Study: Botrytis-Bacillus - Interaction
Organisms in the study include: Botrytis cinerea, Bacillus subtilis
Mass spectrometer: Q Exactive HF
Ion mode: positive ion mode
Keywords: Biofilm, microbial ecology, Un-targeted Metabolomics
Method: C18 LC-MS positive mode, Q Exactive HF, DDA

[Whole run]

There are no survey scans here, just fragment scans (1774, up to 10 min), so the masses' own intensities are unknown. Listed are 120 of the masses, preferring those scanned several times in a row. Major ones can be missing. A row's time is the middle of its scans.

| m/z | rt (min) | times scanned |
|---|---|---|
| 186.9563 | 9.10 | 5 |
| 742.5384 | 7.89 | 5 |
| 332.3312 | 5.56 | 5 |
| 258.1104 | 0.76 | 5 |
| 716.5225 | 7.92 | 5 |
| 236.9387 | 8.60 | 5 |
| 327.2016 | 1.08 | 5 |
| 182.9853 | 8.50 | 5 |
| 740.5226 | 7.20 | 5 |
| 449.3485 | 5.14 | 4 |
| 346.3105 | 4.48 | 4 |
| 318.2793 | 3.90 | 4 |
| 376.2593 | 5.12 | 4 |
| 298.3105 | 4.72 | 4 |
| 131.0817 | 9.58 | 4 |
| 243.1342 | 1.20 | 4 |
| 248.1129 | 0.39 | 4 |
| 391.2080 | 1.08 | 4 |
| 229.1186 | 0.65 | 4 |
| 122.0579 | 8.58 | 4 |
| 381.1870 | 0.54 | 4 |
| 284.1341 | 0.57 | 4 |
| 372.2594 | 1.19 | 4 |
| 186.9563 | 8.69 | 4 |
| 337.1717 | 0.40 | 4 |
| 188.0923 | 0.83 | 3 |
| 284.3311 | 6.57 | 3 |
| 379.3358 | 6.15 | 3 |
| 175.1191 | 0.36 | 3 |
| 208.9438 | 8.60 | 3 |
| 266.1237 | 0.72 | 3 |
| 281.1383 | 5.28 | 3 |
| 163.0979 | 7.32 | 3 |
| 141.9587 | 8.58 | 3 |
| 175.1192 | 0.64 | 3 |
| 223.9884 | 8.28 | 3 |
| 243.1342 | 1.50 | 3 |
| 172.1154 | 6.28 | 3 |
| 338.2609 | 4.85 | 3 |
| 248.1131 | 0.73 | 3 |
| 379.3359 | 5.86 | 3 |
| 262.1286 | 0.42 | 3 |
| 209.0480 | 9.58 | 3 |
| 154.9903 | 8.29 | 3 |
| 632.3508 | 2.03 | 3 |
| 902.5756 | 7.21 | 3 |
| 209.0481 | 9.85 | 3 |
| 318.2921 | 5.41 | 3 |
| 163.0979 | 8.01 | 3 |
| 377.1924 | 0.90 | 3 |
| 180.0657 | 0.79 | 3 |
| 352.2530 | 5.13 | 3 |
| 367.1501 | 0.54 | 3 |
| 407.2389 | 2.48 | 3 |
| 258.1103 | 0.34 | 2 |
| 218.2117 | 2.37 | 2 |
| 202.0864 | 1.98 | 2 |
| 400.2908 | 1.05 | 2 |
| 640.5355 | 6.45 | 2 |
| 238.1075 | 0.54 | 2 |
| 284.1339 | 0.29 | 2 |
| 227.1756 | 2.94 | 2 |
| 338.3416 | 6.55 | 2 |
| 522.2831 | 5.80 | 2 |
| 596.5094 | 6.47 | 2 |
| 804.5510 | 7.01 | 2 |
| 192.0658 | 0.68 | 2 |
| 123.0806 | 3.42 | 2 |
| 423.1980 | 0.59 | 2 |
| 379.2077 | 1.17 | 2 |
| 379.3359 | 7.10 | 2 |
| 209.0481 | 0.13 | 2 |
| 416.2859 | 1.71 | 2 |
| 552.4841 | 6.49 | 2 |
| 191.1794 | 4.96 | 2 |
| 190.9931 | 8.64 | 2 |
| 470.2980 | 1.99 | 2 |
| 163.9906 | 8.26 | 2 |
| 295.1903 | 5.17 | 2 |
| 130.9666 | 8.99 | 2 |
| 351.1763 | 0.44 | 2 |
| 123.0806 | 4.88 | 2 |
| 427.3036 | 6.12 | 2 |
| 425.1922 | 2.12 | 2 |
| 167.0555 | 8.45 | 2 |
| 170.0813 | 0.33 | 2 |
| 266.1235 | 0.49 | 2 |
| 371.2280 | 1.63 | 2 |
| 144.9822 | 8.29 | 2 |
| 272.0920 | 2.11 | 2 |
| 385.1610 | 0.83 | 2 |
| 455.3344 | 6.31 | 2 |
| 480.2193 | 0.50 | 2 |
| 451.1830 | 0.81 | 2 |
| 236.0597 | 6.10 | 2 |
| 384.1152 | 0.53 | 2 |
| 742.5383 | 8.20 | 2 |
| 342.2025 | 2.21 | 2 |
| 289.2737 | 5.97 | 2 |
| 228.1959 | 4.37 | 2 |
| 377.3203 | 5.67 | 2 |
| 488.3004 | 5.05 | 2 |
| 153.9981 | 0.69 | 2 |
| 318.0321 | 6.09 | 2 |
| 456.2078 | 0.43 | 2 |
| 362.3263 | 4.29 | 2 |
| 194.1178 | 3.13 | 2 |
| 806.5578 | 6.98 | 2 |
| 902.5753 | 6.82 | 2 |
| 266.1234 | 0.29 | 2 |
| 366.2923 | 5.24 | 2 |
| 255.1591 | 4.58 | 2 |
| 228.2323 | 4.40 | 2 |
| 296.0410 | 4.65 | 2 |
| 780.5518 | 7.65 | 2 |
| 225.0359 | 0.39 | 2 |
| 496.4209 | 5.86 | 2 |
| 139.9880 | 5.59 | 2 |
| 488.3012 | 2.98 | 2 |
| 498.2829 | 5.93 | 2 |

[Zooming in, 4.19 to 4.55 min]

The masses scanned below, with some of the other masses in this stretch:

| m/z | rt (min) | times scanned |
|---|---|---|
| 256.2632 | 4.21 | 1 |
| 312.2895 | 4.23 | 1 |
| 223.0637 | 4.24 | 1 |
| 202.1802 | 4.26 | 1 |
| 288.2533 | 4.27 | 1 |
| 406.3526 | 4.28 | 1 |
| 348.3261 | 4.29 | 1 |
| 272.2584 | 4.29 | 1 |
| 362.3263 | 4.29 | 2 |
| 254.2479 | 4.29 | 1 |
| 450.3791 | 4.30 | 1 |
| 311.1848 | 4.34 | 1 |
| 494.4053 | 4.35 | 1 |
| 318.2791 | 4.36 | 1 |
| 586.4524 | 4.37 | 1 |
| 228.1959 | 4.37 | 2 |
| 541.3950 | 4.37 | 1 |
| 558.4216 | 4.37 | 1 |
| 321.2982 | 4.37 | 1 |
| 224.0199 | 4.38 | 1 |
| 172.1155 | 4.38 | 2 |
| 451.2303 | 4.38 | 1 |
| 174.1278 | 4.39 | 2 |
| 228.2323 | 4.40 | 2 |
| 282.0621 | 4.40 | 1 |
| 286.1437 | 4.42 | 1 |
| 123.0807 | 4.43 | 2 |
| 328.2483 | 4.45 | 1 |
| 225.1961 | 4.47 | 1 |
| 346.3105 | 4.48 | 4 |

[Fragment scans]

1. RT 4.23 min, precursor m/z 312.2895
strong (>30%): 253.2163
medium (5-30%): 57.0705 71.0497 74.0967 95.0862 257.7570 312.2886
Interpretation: Composition C19H38NO2+; not identified further. Estimated probability 0.98.
Peak formulas, by exact mass:
  57.0705: C4H9+
  71.0497: C4H7O+
  74.0967: C4H12N+
  95.0862: C7H11+
  253.2163: C16H29O2+ (C3H9N lost)
  312.2886: precursor

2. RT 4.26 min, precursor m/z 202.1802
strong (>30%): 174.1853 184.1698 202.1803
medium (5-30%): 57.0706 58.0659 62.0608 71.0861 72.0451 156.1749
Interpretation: C11H24NO2+; most likely C11H23NO2 as [M+H]+. No structure assigned. Estimated probability 0.99. Likely class: Carboxylic acids and derivatives.
Peak formulas, by exact mass:
  57.0706: C4H9+
  58.0659: C3H8N+
  62.0608: C2H8NO+
  71.0861: C5H11+
  72.0451: C3H6NO+
  156.1749: C10H22N+ (CH2O2 lost)
  174.1853: C10H24NO+ (CO lost)
  184.1698: C11H22NO+ (H2O lost)
  202.1803: precursor
Candidates for C11H23NO2 [M+H]+, with the chance of each:
  19% CCCCCCCCN(C=O)CCO (in silico)
  81% not listed

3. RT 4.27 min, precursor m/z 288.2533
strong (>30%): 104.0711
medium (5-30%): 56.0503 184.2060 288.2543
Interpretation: Tentative composition C16H34NO3+. Estimated probability 0.72.
Peak formulas, by exact mass:
  56.0503: C3H6N+
  104.0711: C4H10NO2+
  184.2060: C12H26N+
  288.2543: precursor
Candidates for C16H33NO3 [M+H]+, with the chance of each:
  21% [4-(hydroxymethyl)-2-undecyl-1,3-oxazolidin-4-yl]methanol, CCCCCCCCCCCC1NC(CO)(CO)CO1
  79% not listed

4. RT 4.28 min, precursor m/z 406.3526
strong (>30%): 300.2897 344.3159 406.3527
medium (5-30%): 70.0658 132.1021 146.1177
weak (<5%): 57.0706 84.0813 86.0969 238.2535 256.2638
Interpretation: Composition C22H48NO5+; not identified further. Estimated probability 0.98.
Peak formulas, by exact mass:
  57.0706: C4H9+
  70.0658: C4H8N+
  84.0813: C5H10N+
  86.0969: C5H12N+
  132.1021: C6H14NO2+
  146.1177: C7H16NO2+
  256.2638: C16H34NO+
  300.2897: C18H38NO2+
  344.3159: C20H42NO3+ (C2H6O2 lost)
  406.3527: precursor

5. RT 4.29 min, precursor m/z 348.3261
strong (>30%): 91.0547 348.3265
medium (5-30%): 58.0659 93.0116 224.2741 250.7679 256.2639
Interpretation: C23H42NO+; most likely C23H42NO as [M]+. No structure assigned. Estimated probability 0.86. Likely class: Benzene and substituted derivatives.
Peak formulas, by exact mass:
  58.0659: C3H8N+
  91.0547: C7H7+
  256.2639: C16H34NO+ (C7H8 lost)
  348.3265: precursor
Candidates for C23H42NO [M]+, with the chance of each:
  16% CCCCCCCCCCCCC(O)C[N+](C)(C)Cc1ccccc1 (in silico)
  84% not listed

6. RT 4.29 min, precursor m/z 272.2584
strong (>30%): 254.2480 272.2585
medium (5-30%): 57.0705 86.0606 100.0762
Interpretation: C16H34NO2+; most likely C16H33NO2 as [M+H]+. No structure assigned. Estimated probability 0.80.
Peak formulas, by exact mass:
  57.0705: C4H9+
  86.0606: C4H8NO+
  100.0762: C5H10NO+
  254.2480: C16H32NO+ (H2O lost)
  272.2585: precursor
Candidates for C16H33NO2 [M+H]+, with the chance of each:
  11% CCCCCCCCCCCCN1CCOC(O)C1 (in silico)
  89% not listed

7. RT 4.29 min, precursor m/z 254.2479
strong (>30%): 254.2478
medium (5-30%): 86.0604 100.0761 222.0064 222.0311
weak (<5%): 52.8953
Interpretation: Comes out with scan 6, and together they fit one molecule, C16H33NO2, as [M+H]+ there and [M+H-H2O]+ here. The ion is then C16H32NO+.
Peak formulas, by exact mass:
  86.0604: C4H8NO+
  100.0761: C5H10NO+
  254.2478: precursor

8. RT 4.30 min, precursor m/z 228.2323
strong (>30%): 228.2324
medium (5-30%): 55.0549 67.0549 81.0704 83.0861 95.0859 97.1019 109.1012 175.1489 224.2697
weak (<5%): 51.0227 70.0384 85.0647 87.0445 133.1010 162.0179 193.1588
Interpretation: Composition C14H30NO+; not identified further. Estimated probability 1.00.
Peak formulas, by exact mass:
  51.0227: C4H3+
  55.0549: C4H7+
  67.0549: C5H7+
  81.0704: C6H9+
  83.0861: C6H11+
  85.0647: C5H9O+
  95.0859: C7H11+
  97.1019: C7H13+
  109.1012: C8H13+
  228.2324: precursor

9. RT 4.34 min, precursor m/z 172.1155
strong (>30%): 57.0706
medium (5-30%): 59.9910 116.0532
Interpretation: C9H18NS+; most likely C9H17NS as [M+H]+. No structure assigned. Estimated probability 0.98.
Peak formulas, by exact mass:
  57.0706: C4H9+
  59.9910: CH2NS+
  116.0532: C5H10NS+ (C4H8 lost)
Candidates for C9H17NS [M+H]+, with the chance of each:
  12% 1-isothiocyanato-2,4,4-trimethylpentane, CC(CN=C=S)CC(C)(C)C
  11% 1-isothiocyanatooctane, CCCCCCCCN=C=S
  9% CC(C)CCCCCN=C=S (in silico)
  3% 1-isothiocyanato-2-methylheptane, CCCCCC(C)CN=C=S
  65% not listed

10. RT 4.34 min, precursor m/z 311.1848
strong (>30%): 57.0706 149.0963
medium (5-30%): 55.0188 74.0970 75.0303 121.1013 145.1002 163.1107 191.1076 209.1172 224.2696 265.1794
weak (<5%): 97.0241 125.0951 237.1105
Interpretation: Tentative composition C17H27O5+. This scan alone may not settle the call. Estimated probability 0.78.
Peak formulas, by exact mass:
  55.0188: C3H3O+
  57.0706: C4H9+
  121.1013: C9H13+
  149.0963: C10H13O+
  191.1076: C12H15O2+
  209.1172: C12H17O3+

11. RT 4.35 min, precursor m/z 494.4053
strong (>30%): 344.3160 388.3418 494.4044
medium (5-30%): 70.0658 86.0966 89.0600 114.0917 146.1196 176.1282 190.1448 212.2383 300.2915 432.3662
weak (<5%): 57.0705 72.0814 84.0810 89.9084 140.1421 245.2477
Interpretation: C26H56NO7+; most likely C26H55NO7 as [M+H]+. No structure assigned. Estimated probability 0.95.
Peak formulas, by exact mass:
  57.0705: C4H9+
  70.0658: C4H8N+
  72.0814: C4H10N+
  84.0810: C5H10N+
  86.0966: C5H12N+
  114.0917: C6H12NO+
  176.1282: C8H18NO3+
  190.1448: C9H20NO3+
  212.2383: C14H30N+
  245.2477: C15H33O2+
  300.2915: C18H38NO2+
  344.3160: C20H42NO3+
  494.4044: precursor
Candidates for C26H55NO7 [M+H]+, with the chance of each:
  22% CCCCCCCCCCCCN(CCOCCOCCO)CCOCCOCCOCCO (in silico)
  78% not listed

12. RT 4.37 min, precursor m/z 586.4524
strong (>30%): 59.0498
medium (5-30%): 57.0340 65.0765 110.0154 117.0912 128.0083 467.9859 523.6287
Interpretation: C29H64NO10+; most likely C29H60O10 as [M+NH4]+. No structure assigned. Estimated probability 0.85. Likely class: Organooxygen compounds.
Peak formulas, by exact mass:
  57.0340: C3H5O+
  59.0498: C3H7O+
  117.0912: C6H13O2+
Candidates for C29H60O10 [M+NH4]+, with the chance of each:
  24% CCOC(C)COC(C)COC(C)COC(C)COC(C)COC(C)COC(C)COC(C)COC(C)CO
  7% CCOCC(C)OCC(C)OCC(C)OCC(C)OCC(C)OCC(C)OCC(C)OCC(C)OCC(C)O
  69% not listed

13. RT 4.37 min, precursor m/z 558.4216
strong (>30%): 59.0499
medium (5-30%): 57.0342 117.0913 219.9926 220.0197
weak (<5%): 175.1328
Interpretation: Best structure, with high confidence: PPG (9), CC(O)COC(C)COC(C)COC(C)COC(C)COC(C)COC(C)COC(C)COC(C)CO (C27H56O10, [M+NH4]+). Estimated probability 0.96. Likely class: Organooxygen compounds.
Peak formulas, by exact mass:
  57.0342: C3H5O+
  59.0499: C3H7O+
  117.0913: C6H13O2+
  175.1328: C9H19O3+
Candidates for C27H56O10 [M+NH4]+, with the chance of each:
  96% PPG (9), CC(O)COC(C)COC(C)COC(C)COC(C)COC(C)COC(C)COC(C)COC(C)CO
  4% not listed

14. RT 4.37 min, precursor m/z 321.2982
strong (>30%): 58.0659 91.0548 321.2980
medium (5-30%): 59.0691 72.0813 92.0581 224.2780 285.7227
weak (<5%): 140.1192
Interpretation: [M]+ of C21H38NO; a weak lead is benzyl-(5-hydroxydodecyl)-dimethylazanium, CCCCCCCC(O)CCCC[N+](C)(C)Cc1ccccc1 or something close to it. Estimated probability 0.52. Likely class: Benzene and substituted derivatives. The selected precursor is its M+1 isotope peak.

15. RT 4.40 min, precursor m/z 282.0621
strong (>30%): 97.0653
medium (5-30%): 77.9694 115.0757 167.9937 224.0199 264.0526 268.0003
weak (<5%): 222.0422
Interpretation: C13H16NO2S2+; most likely C13H15NO2S2 as [M+H]+. No structure assigned. Estimated probability 0.91. Likely class: Benzothiazoles.
Peak formulas, by exact mass:
  97.0653: C6H9O+
  115.0757: C6H11O2+
  167.9937: C7H6NS2+
  222.0422: C11H12NS2+ (C2H4O2 lost)
  224.0199: C10H10NOS2+ (C3H6O lost)
  264.0526: C13H14NOS2+ (H2O lost)
Candidates for C13H15NO2S2 [M+H]+, with the chance of each:
  7% CC(=O)CC(O)CCSc1nc2ccccc2s1 (in silico)
  5% CC(=O)CC(C)(O)CSc1nc2ccccc2s1 (in silico)
  88% not listed

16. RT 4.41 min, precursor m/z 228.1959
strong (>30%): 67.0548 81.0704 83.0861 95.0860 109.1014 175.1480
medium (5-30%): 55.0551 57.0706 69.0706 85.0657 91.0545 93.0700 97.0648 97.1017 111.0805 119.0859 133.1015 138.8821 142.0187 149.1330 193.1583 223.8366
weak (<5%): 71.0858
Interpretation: Composition C13H26NO2+; not identified further. Estimated probability 1.00.
Peak formulas, by exact mass:
  55.0551: C4H7+
  57.0706: C4H9+
  67.0548: C5H7+
  69.0706: C5H9+
  71.0858: C5H11+
  81.0704: C6H9+
  83.0861: C6H11+
  85.0657: C5H9O+
  91.0545: C7H7+
  93.0700: C7H9+
  95.0860: C7H11+
  97.0648: C6H9O+
  97.1017: C7H13+
  109.1014: C8H13+
  111.0805: C7H11O+
  119.0859: C9H11+
  133.1015: C10H13+
  149.1330: C11H17+
  175.1480: C13H19+ (2 H2O + NH3 lost)
  193.1583: C13H21O+ (H2O + NH3 lost)

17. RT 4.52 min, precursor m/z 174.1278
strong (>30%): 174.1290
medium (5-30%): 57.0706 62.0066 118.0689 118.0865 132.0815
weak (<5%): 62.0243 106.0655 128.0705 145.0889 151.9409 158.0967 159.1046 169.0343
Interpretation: C12H16N+; most likely C12H15N as [M+H]+. No structure assigned. Estimated probability 0.93.
Peak formulas, by exact mass:
  57.0706: C4H9+
  106.0655: C7H8N+ (C5H8 lost)
  132.0815: C9H10N+ (C3H6 lost)
  145.0889: C10H11N+•
  158.0967: C11H12N+ (CH4 lost)
  159.1046: C11H13N+•
  174.1290: precursor
Candidates for C12H15N [M+H]+, with the chance of each:
  28% 2,2,4-Trimethyl-1,2-dihydroquinoline, CC1=CC(C)(C)Nc2ccccc21
  3% 3-(4-tert-butylphenyl)-2H-azirine, CC(C)(C)c1ccc(C2=NC2)cc1
  3% 5-tert-butyl-1H-isoindole, CC(C)(C)c1ccc2c(c1)C=NC2
  66% not listed

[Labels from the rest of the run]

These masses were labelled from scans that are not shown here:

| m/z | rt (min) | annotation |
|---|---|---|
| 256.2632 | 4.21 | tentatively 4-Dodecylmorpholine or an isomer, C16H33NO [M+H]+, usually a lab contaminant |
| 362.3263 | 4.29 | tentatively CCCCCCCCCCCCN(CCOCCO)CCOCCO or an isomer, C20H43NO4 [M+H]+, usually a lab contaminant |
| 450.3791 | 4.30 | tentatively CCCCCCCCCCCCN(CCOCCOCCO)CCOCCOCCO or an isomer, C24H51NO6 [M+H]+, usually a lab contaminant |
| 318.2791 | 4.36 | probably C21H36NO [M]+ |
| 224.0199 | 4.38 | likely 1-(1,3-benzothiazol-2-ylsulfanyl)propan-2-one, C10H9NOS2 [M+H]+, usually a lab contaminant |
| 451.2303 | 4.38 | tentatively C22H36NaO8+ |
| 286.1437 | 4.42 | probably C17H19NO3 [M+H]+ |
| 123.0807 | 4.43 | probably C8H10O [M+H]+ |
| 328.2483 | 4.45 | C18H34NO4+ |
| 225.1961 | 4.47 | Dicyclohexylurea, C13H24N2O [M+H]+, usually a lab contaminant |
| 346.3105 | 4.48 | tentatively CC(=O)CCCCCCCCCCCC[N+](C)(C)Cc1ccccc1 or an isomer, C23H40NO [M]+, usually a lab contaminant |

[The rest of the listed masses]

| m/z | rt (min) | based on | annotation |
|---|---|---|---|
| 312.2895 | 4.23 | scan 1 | C19H38NO2+ |
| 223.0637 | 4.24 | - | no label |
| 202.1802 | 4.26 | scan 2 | probably C11H23NO2 [M+H]+ |
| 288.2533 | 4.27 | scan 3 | tentatively C16H34NO3+ |
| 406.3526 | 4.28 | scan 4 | C22H48NO5+ |
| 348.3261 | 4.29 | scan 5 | probably C23H42NO [M]+ |
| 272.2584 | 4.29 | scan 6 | probably C16H33NO2 [M+H]+ |
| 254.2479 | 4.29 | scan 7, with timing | probably [M+H-H2O]+ of the molecule that gives 272.2584 (C16H33NO2) |
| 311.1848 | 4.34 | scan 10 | tentatively C17H27O5+ |
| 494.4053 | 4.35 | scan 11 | probably C26H55NO7 [M+H]+ |
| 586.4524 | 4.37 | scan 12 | probably C29H60O10 [M+NH4]+ |
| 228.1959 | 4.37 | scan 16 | C13H26NO2+ |
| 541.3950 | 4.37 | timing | probably [M+H]+ of the molecule that gives 558.4216 (PPG (9)), usually a lab contaminant |
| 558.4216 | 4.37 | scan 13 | PPG (9), C27H56O10 [M+NH4]+, usually a lab contaminant |
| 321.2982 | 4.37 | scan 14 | perhaps an isotope peak of C21H38NO+ |
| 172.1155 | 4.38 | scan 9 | probably C9H17NS [M+H]+ |
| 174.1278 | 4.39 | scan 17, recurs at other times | probably C12H15N [M+H]+ (perhaps background, or a peak's tail) |
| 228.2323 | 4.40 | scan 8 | C14H30NO+ |
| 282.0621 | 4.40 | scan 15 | probably C13H15NO2S2 [M+H]+ |

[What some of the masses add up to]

- At 4.29 min, 2 masses probably come from one molecule, C16H33NO2: 272.2584 [M+H]+ and 254.2479 [M+H-H2O]+.
- At 4.37 min, 2 masses probably come from one molecule, PPG (9) (C27H56O10), usually a lab contaminant: 558.4216 [M+NH4]+ and 541.3950 [M+H]+.